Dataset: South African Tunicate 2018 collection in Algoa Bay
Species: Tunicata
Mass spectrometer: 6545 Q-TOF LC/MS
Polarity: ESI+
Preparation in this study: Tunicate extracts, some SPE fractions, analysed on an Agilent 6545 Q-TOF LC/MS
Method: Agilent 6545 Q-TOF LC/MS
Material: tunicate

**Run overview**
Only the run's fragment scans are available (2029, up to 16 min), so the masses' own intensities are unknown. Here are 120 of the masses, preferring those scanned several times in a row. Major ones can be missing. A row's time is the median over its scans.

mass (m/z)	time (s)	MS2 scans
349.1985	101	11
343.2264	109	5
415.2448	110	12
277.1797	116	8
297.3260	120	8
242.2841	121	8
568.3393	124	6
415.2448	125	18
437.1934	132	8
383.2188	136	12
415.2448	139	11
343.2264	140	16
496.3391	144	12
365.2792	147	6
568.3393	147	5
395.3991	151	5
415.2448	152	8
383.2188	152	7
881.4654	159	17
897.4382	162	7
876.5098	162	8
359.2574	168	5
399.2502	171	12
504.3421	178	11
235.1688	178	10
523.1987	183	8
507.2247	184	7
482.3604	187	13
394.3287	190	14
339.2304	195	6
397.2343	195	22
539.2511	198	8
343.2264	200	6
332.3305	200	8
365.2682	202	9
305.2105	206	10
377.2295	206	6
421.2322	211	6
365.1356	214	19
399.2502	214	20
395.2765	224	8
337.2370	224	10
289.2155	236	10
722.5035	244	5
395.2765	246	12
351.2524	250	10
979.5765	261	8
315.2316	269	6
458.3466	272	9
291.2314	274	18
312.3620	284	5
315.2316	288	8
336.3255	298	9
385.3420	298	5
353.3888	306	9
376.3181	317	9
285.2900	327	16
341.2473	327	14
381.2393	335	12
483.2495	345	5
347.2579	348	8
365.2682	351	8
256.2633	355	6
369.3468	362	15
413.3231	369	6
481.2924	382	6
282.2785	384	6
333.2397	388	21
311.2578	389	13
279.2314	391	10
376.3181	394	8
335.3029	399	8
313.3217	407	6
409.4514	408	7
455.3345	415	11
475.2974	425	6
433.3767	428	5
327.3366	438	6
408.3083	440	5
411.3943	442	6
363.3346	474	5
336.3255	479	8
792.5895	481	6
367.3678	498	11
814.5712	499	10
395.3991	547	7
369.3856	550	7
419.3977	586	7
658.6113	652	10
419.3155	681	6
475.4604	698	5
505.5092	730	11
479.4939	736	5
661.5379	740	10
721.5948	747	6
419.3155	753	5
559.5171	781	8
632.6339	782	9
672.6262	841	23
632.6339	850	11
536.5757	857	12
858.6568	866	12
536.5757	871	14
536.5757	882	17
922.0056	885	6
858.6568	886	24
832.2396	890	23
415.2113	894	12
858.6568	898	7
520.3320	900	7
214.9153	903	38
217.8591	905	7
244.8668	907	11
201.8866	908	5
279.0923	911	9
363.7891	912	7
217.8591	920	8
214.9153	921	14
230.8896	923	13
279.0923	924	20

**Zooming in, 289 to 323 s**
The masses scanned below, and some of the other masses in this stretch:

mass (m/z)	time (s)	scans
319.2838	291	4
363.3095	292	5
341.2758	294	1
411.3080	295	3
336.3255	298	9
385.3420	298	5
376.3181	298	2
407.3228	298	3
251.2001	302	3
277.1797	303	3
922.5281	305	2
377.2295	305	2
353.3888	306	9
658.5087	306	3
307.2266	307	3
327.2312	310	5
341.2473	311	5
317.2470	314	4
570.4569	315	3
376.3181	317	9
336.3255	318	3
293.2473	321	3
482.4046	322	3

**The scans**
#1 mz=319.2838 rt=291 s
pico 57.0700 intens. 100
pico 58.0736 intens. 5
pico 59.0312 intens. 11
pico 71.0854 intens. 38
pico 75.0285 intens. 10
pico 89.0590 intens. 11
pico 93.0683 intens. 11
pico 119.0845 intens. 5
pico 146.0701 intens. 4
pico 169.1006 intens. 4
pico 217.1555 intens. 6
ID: Likely formula C18H38O4 ([M+H]+, ion C18H39O4+).
Fragment ions: 57.0700 C4H9+ | 71.0854 C5H11+ | 119.0845 C9H11+

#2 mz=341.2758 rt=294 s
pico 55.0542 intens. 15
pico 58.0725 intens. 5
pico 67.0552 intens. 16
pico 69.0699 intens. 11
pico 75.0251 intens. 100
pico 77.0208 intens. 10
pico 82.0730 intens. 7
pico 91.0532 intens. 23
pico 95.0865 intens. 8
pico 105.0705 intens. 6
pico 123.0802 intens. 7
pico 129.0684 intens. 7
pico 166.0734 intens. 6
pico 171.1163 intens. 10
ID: By mass alone: 123.0802 C8H11O+, 91.0532 C7H7+, 69.0699 C5H9+, 55.0542 C4H7+. Commonly read as 91.0532 (benzyl or tropylium), though other structures fit.

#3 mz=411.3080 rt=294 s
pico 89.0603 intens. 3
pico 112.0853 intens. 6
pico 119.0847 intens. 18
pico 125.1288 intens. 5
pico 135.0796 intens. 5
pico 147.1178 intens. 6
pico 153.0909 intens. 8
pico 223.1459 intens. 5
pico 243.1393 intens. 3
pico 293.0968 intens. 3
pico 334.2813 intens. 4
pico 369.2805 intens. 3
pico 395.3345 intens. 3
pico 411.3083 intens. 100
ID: By mass alone: 119.0847 C9H11+, 89.0603 C4H9O2+. Commonly read as 89.0603 (polyethylene glycol unit), though other structures fit.

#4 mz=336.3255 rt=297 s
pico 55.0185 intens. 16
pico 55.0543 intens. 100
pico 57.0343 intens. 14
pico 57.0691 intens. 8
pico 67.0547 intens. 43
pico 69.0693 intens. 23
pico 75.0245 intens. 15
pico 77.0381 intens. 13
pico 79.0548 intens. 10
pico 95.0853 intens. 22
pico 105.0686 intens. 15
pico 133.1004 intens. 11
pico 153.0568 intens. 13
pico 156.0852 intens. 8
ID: Ion formula C22H42NO+; adduct and structure open.
Fragment ions: 55.0185 C3H3O+ | 55.0543 C4H7+ | 57.0691 C4H9+ | 67.0547 C5H7+ | 69.0693 C5H9+ | 77.0381 C6H5+ | 79.0548 C6H7+ | 95.0853 C7H11+ | 105.0686 C8H9+ | 133.1004 C10H13+

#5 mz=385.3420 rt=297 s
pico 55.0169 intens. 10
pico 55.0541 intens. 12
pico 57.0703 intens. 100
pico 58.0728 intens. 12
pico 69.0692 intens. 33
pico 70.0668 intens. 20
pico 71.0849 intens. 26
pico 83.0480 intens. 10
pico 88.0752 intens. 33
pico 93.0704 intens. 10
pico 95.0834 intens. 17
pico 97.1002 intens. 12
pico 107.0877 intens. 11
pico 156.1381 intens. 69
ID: Best ion formula, uncertain: C22H45N2O3+. A better scan would help confirm this.
Fragment ions: 55.0169 C3H3O+ | 55.0541 C4H7+ | 57.0703 C4H9+ | 69.0692 C5H9+ | 71.0849 C5H11+ | 83.0480 C5H7O+ | 88.0752 C4H10NO+ | 93.0704 C7H9+ | 97.1002 C7H13+ | 156.1381 C9H18NO+

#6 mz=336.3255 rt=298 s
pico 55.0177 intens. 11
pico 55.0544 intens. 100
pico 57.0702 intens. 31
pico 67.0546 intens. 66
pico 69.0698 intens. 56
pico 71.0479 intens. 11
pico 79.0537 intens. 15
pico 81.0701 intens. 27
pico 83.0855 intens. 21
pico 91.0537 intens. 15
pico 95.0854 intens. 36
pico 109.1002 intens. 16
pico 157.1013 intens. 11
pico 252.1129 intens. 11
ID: Ion formula C22H42NO+; adduct and structure open.
Fragment ions: 55.0177 C3H3O+ | 55.0544 C4H7+ | 57.0702 C4H9+ | 67.0546 C5H7+ | 69.0698 C5H9+ | 79.0537 C6H7+ | 81.0701 C6H9+ | 83.0855 C6H11+ | 91.0537 C7H7+ | 95.0854 C7H11+ | 109.1002 C8H13+

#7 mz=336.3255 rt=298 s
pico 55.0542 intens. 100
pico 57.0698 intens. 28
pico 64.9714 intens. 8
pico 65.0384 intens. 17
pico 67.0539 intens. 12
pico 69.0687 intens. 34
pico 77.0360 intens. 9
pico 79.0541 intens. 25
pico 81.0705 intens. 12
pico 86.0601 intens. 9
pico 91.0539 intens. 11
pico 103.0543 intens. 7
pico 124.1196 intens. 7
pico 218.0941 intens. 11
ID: Ion formula C22H42NO+; adduct and structure open.
Fragment ions: 55.0542 C4H7+ | 57.0698 C4H9+ | 65.0384 C5H5+ | 67.0539 C5H7+ | 69.0687 C5H9+ | 79.0541 C6H7+ | 81.0705 C6H9+ | 86.0601 C4H8NO+ | 91.0539 C7H7+ | 103.0543 C8H7+

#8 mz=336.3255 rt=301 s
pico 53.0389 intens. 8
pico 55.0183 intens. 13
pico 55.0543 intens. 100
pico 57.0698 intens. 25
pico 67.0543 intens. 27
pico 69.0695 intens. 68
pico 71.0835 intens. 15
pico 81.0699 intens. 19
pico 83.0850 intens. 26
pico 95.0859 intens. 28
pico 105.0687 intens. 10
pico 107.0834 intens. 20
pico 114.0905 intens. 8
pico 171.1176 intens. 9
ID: Ion formula C22H42NO+; adduct and structure open.
Fragment ions: 53.0389 C4H5+ | 55.0183 C3H3O+ | 55.0543 C4H7+ | 57.0698 C4H9+ | 67.0543 C5H7+ | 69.0695 C5H9+ | 81.0699 C6H9+ | 83.0850 C6H11+ | 95.0859 C7H11+ | 105.0687 C8H9+ | 114.0905 C6H12NO+

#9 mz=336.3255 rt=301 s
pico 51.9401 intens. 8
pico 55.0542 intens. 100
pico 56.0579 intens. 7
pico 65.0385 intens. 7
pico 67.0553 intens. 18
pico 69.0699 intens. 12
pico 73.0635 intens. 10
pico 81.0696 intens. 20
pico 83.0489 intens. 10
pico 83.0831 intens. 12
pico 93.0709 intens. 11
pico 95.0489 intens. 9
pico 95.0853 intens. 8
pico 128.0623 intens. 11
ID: Ion formula C22H42NO+; adduct and structure open.
Fragment ions: 55.0542 C4H7+ | 65.0385 C5H5+ | 69.0699 C5H9+ | 81.0696 C6H9+ | 83.0489 C5H7O+ | 95.0489 C6H7O+ | 95.0853 C7H11+

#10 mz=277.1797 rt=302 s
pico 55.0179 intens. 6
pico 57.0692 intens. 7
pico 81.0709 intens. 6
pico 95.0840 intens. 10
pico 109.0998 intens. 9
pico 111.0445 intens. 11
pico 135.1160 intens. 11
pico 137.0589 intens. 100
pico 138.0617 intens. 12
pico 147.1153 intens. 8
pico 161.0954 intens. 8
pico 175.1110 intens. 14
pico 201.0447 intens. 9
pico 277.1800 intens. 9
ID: Ion formula C17H25O3+; adduct and structure open.
Fragment ions: 55.0179 C3H3O+ | 57.0692 C4H9+ | 109.0998 C8H13+ | 111.0445 C6H7O2+ | 135.1160 C10H15+ | 137.0589 C8H9O2+ | 161.0954 C11H13O+ | 175.1110 C12H15O+ | 277.1800 C17H25O3+ (precursor)

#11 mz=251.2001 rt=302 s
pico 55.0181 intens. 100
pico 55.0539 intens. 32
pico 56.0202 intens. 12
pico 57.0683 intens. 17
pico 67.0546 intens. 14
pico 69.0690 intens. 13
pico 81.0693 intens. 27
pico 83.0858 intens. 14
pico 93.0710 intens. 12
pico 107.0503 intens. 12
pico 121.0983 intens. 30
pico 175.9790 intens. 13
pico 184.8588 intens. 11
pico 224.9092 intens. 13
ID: Likely formula C16H26O2 ([M+H]+, ion C16H27O2+).
Fragment ions: 55.0181 C3H3O+ | 55.0539 C4H7+ | 67.0546 C5H7+ | 69.0690 C5H9+ | 81.0693 C6H9+ | 83.0858 C6H11+
Possible structures for C16H26O2 [M+H]+ (probability): 0.14 3E,8Z,11Z-Tetradecatrienyl acetate, CCC=CCC=CCCCC=CCCOC(C)=O | 0.86 not listed

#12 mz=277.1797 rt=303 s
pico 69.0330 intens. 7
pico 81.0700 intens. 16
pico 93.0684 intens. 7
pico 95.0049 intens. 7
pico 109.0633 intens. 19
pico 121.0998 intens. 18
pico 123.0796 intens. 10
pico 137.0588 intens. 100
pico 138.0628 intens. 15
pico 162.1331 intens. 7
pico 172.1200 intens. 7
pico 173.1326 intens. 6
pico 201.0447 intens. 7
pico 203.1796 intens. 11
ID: Ion formula C17H25O3+; adduct and structure open.
Fragment ions: 69.0330 C4H5O+ | 81.0700 C6H9+ | 121.0998 C9H13+ | 123.0796 C8H11O+ | 137.0588 C8H9O2+ | 173.1326 C13H17+ | 203.1796 C15H23+ (loss of C2H2O3)

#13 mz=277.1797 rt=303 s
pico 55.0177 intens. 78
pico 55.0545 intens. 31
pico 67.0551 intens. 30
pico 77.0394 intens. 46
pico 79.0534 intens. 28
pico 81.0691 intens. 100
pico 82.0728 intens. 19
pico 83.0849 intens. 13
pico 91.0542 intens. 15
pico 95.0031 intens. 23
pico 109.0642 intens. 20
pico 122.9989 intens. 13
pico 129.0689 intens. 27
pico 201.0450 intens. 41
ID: Ion formula C17H25O3+; adduct and structure open.
Fragment ions: 55.0177 C3H3O+ | 55.0545 C4H7+ | 79.0534 C6H7+ | 81.0691 C6H9+ | 83.0849 C6H11+ | 91.0542 C7H7+ | 109.0642 C7H9O+ | 129.0689 C10H9+

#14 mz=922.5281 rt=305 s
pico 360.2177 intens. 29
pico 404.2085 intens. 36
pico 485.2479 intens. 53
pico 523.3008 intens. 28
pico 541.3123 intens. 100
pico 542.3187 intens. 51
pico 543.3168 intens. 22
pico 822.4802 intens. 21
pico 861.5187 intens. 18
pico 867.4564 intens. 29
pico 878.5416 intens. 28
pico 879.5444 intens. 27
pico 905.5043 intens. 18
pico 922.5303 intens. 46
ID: No annotation.

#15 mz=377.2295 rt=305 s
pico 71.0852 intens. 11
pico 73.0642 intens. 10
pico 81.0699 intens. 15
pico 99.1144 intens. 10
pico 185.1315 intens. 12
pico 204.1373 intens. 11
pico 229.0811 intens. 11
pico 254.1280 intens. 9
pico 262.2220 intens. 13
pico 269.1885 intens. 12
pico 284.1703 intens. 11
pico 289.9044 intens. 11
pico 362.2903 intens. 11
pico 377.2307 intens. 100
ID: Best ion formula, uncertain: C20H34NaO5+. A better scan would help confirm this.

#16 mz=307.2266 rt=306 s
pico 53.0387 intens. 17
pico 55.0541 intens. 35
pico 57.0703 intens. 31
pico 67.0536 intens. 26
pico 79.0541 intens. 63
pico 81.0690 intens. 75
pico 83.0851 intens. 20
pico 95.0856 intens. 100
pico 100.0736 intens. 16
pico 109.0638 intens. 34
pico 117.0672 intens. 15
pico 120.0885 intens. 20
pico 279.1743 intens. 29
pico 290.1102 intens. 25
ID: Ion formula C19H31O3+; adduct and structure open.
Fragment ions: 53.0387 C4H5+ | 55.0541 C4H7+ | 57.0703 C4H9+ | 67.0536 C5H7+ | 79.0541 C6H7+ | 81.0690 C6H9+ | 83.0851 C6H11+ | 95.0856 C7H11+ | 109.0638 C7H9O+
Possible structures for C19H30O3 [M+H]+ (probability): 0.24 Oxandrolone, CC12COC(=O)CC1CCC1C2CCC2(C)C1CCC2(C)O | 0.05 Dictyopyrone A, CC=CCCCCCCCCC(=O)C1=C(C)CC(C)OC1=O | 0.71 not listed

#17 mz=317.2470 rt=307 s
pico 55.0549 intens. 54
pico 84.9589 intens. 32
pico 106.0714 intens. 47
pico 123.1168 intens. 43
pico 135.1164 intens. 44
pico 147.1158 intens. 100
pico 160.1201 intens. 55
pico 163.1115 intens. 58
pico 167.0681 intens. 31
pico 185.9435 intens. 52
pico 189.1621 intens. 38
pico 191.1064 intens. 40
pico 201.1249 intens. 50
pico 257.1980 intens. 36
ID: Ion formula C21H33O2+; adduct and structure open. Some main peaks are unassigned, so the spectrum may be mixed.

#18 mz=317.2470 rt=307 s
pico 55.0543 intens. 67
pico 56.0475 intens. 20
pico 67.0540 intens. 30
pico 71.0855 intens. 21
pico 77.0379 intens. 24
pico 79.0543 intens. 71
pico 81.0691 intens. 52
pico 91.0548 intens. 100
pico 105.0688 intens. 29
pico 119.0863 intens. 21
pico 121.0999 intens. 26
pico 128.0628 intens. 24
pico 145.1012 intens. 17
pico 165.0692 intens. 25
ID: Ion formula C21H33O2+; adduct and structure open.
Fragment ions: 55.0543 C4H7+ | 67.0540 C5H7+ | 71.0855 C5H11+ | 77.0379 C6H5+ | 79.0543 C6H7+ | 81.0691 C6H9+ | 91.0548 C7H7+ | 105.0688 C8H9+ | 121.0999 C9H13+ | 145.1012 C11H13+

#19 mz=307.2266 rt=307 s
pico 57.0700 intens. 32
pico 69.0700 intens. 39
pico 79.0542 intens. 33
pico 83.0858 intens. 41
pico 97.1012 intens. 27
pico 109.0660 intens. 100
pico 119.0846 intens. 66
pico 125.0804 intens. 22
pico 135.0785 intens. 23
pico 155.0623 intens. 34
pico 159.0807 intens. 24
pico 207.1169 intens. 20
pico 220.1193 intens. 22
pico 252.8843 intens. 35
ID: By mass alone: 119.0846 C9H11+, 97.1012 C7H13+, 83.0858 C6H11+, 79.0542 C6H7+, 69.0700 C5H9+, 57.0700 C4H9+.

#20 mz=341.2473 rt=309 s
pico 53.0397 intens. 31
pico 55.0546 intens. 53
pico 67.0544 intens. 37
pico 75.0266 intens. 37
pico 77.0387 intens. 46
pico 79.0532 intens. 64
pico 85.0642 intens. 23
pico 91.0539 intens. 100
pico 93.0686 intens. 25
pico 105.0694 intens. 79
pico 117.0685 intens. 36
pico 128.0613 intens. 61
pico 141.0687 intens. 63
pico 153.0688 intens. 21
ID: Likely formula C23H32O2 ([M+H]+, ion C23H33O2+).
Fragment ions: 55.0546 C4H7+ | 67.0544 C5H7+ | 77.0387 C6H5+ | 79.0532 C6H7+ | 85.0642 C5H9O+ | 91.0539 C7H7+ | 93.0686 C7H9+ | 105.0694 C8H9+ | 117.0685 C9H9+ | 128.0613 C10H8+• | 141.0687 C11H9+ | 153.0688 C12H9+

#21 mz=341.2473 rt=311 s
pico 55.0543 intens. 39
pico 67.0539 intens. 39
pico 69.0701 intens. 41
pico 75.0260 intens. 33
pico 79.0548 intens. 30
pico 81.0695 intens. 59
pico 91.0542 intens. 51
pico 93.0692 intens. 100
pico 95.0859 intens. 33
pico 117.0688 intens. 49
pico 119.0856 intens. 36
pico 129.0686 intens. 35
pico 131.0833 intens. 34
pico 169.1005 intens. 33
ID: Ion formula C23H33O2+; adduct and structure open.
Fragment ions: 55.0543 C4H7+ | 67.0539 C5H7+ | 69.0701 C5H9+ | 79.0548 C6H7+ | 81.0695 C6H9+ | 91.0542 C7H7+ | 93.0692 C7H9+ | 95.0859 C7H11+ | 117.0688 C9H9+ | 119.0856 C9H11+ | 129.0686 C10H9+ | 169.1005 C13H13+

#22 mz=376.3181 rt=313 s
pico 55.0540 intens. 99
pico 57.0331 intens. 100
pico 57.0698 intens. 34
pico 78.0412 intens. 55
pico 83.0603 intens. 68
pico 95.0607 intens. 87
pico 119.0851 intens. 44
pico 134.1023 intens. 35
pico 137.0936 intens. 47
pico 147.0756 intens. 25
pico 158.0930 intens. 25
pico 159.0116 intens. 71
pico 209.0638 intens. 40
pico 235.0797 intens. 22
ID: By mass alone: 147.0756 C5H11N2O3+, 119.0851 C9H11+, 95.0607 C5H7N2+, 83.0603 C4H7N2+, 57.0698 C4H9+, 57.0331 C3H5O+, 55.0540 C4H7+.

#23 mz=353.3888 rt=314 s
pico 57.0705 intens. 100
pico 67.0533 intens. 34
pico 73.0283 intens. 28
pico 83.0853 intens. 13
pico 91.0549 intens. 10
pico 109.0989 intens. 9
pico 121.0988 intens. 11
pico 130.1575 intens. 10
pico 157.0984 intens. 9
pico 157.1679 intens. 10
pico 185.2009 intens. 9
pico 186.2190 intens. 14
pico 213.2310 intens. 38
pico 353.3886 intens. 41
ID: Best ion formula, uncertain: C23H49N2+.
Fragment ions: 57.0705 C4H9+ | 67.0533 C5H7+ | 83.0853 C6H11+ | 185.2009 C11H25N2+ | 213.2310 C13H29N2+ | 353.3886 C23H49N2+ (precursor)
Possible structures for C23H48N2 [M+H]+ (probability): 0.10 3,3-didecyl-1,2-dimethyldiaziridine, CCCCCCCCCCC1(CCCCCCCCCC)N(C)N1C | 0.90 not listed

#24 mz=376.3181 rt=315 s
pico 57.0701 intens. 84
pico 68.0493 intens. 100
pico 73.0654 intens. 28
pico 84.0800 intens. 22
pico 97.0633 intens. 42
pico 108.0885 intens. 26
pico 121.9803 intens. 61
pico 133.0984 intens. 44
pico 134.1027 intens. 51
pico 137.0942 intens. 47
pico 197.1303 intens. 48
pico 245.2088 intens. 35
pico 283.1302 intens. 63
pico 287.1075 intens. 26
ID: By mass alone: 84.0800 C5H10N+, 73.0654 C4H9O+, 68.0493 C4H6N+, 57.0701 C4H9+. Commonly read as 84.0800 (lysine or pipecolate immonium), though other structures fit.

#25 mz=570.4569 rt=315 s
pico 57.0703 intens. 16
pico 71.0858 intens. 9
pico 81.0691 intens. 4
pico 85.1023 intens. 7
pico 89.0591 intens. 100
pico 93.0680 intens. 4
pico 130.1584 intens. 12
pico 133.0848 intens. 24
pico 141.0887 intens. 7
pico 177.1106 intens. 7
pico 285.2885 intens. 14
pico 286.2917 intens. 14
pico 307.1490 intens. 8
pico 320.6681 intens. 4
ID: Likely formula C29H60O9 ([M+NH4]+, ion C29H64NO9+). Class: Organooxygen compounds.
Fragment ions: 57.0703 C4H9+ | 71.0858 C5H11+ | 81.0691 C6H9+ | 89.0591 C4H9O2+ | 133.0848 C6H13O3+ | 177.1106 C8H17O4+
Possible structures for C29H60O9 [M+NH4]+ (probability): 0.54 CCCCCCCCCCCCCOCCOCCOCCOCCOCCOCCOCCOCCO | 0.05 CC(C)CCCCCCCCCCOCCOCCOCCOCCOCCOCCOCCOCCO | 0.04 CCCCCCCCCCCC(C)OCCOCCOCCOCCOCCOCCOCCOCCO | 0.37 not listed

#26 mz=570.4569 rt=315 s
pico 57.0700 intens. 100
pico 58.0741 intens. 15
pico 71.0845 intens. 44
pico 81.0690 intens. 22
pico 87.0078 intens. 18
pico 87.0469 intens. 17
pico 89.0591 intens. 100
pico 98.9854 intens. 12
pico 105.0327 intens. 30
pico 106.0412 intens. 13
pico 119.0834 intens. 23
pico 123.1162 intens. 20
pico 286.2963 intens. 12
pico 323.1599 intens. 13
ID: Best ion formula, uncertain: C29H64NO9+. A better scan would help confirm this.
Fragment ions: 57.0700 C4H9+ | 71.0845 C5H11+ | 81.0690 C6H9+ | 87.0078 C3H3O3+ | 89.0591 C4H9O2+ | 105.0327 C7H5O+ | 106.0412 C7H6O+• | 123.1162 C9H15+

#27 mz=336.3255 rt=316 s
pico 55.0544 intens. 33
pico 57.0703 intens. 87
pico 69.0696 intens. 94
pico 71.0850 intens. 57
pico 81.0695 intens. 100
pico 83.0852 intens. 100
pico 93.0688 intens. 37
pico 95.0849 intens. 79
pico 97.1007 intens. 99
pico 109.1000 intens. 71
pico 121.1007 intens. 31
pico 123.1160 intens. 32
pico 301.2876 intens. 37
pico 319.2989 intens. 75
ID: A weak lead: FA 22:2 amide, C22H41NO, [M+H]+.
Fragment ions: 55.0544 C4H7+ | 57.0703 C4H9+ | 69.0696 C5H9+ | 71.0850 C5H11+ | 81.0695 C6H9+ | 83.0852 C6H11+ | 93.0688 C7H9+ | 95.0849 C7H11+ | 97.1007 C7H13+ | 109.1000 C8H13+ | 121.1007 C9H13+ | 123.1160 C9H15+ | 301.2876 C22H37+ (loss of H2O + NH3) | 319.2989 C22H39O+ (loss of NH3)

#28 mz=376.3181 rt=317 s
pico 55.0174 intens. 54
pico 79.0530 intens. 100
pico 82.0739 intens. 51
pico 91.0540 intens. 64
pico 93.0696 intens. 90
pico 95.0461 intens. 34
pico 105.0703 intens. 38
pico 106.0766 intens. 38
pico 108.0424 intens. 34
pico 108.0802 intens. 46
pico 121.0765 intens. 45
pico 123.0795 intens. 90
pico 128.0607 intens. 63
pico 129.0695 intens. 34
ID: By mass alone: 129.0695 C10H9+, 108.0802 C7H10N+, 105.0703 C8H9+, 93.0696 C7H9+, 91.0540 C7H7+, 79.0530 C6H7+, 55.0174 C3H3O+. Commonly read as 91.0540 (benzyl or tropylium), though other structures fit.

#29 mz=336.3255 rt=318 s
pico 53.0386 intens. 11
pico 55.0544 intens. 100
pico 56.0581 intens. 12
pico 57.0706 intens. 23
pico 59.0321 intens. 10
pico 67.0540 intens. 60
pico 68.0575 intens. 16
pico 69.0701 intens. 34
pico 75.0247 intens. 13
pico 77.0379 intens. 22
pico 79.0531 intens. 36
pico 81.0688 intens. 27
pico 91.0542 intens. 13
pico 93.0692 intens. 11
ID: Ion formula C22H42NO+; adduct and structure open.
Fragment ions: 53.0386 C4H5+ | 55.0544 C4H7+ | 57.0706 C4H9+ | 67.0540 C5H7+ | 69.0701 C5H9+ | 77.0379 C6H5+ | 79.0531 C6H7+ | 81.0688 C6H9+ | 91.0542 C7H7+ | 93.0692 C7H9+

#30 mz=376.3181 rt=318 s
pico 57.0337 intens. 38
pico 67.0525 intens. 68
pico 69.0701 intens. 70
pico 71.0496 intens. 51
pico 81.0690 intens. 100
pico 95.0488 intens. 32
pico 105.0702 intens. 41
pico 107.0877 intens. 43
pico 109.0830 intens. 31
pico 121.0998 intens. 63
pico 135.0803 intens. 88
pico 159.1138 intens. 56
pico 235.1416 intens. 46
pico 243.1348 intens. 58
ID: By mass alone: 135.0803 C9H11O+, 121.0998 C9H13+, 105.0702 C8H9+, 81.0690 C6H9+, 71.0496 C4H7O+, 69.0701 C5H9+, 57.0337 C3H5O+.

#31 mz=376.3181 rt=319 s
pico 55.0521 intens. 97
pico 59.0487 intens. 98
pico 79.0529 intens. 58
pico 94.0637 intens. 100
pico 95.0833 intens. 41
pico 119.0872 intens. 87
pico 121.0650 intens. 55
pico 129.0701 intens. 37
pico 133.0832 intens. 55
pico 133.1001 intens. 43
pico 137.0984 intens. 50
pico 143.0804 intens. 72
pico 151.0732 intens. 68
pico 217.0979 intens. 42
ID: By mass alone: 143.0804 C6H11N2O2+, 133.1001 C10H13+, 129.0701 C10H9+, 121.0650 C8H9O+, 59.0487 C3H7O+.

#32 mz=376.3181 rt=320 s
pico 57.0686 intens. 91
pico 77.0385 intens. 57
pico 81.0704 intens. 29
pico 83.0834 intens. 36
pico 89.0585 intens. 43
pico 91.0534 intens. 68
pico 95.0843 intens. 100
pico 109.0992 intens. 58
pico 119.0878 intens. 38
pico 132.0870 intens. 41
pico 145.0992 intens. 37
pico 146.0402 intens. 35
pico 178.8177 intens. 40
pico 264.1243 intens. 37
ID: By mass alone: 95.0843 C7H11+, 91.0534 C7H7+, 89.0585 C4H9O2+, 81.0704 C6H9+, 77.0385 C6H5+. Commonly read as 91.0534 (benzyl or tropylium), 89.0585 (polyethylene glycol unit), though other structures fit.

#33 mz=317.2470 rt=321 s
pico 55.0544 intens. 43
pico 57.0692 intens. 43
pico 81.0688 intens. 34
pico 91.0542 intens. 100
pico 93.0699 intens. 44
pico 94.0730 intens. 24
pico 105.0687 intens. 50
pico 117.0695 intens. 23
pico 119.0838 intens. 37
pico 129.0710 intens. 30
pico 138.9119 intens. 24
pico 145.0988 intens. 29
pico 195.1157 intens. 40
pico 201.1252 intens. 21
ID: Ion formula C21H33O2+; adduct and structure open.

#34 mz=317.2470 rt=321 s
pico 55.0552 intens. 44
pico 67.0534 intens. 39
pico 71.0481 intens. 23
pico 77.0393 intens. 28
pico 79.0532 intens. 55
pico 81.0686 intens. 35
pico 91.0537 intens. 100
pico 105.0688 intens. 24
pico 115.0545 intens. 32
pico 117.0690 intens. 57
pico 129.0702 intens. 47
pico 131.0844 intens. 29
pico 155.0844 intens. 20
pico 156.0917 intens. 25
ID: Likely formula C21H32O2 ([M+H]+, ion C21H33O2+).
Fragment ions: 67.0534 C5H7+ | 71.0481 C4H7O+ | 77.0393 C6H5+ | 79.0532 C6H7+ | 91.0537 C7H7+ | 105.0688 C8H9+ | 115.0545 C9H7+ | 117.0690 C9H9+ | 129.0702 C10H9+ | 131.0844 C10H11+ | 155.0844 C12H11+
Possible structures for C21H32O2 [M+H]+ (probability): 0.19 Calusterone, CC1CC2=CC(=O)CCC2(C)C2CCC3(C)C(CCC3(C)O)C12 | 0.81 not listed

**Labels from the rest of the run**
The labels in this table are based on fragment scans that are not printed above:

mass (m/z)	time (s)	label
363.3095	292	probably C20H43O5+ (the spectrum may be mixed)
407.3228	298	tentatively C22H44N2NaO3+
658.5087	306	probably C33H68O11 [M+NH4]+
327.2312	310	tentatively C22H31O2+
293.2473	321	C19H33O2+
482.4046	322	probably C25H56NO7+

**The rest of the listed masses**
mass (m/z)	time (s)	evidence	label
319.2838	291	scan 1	probably C18H38O4 [M+H]+
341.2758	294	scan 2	unknown
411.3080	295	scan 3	unknown
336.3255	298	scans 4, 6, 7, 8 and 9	C22H42NO+
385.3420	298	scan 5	tentatively C22H45N2O3+
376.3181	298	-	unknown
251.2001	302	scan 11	probably C16H26O2 [M+H]+
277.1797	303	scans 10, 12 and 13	C17H25O3+
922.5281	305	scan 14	unknown
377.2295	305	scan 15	tentatively C20H34NaO5+
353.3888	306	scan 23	tentatively C23H49N2+
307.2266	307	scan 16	C19H31O3+
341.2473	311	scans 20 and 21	probably C23H32O2 [M+H]+
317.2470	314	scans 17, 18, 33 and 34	probably C21H32O2 [M+H]+
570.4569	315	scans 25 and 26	probably C29H60O9 [M+NH4]+
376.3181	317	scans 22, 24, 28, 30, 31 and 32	unknown
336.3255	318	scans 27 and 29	tentatively FA 22:2 amide, C22H41NO [M+H]+, usually a lab contaminant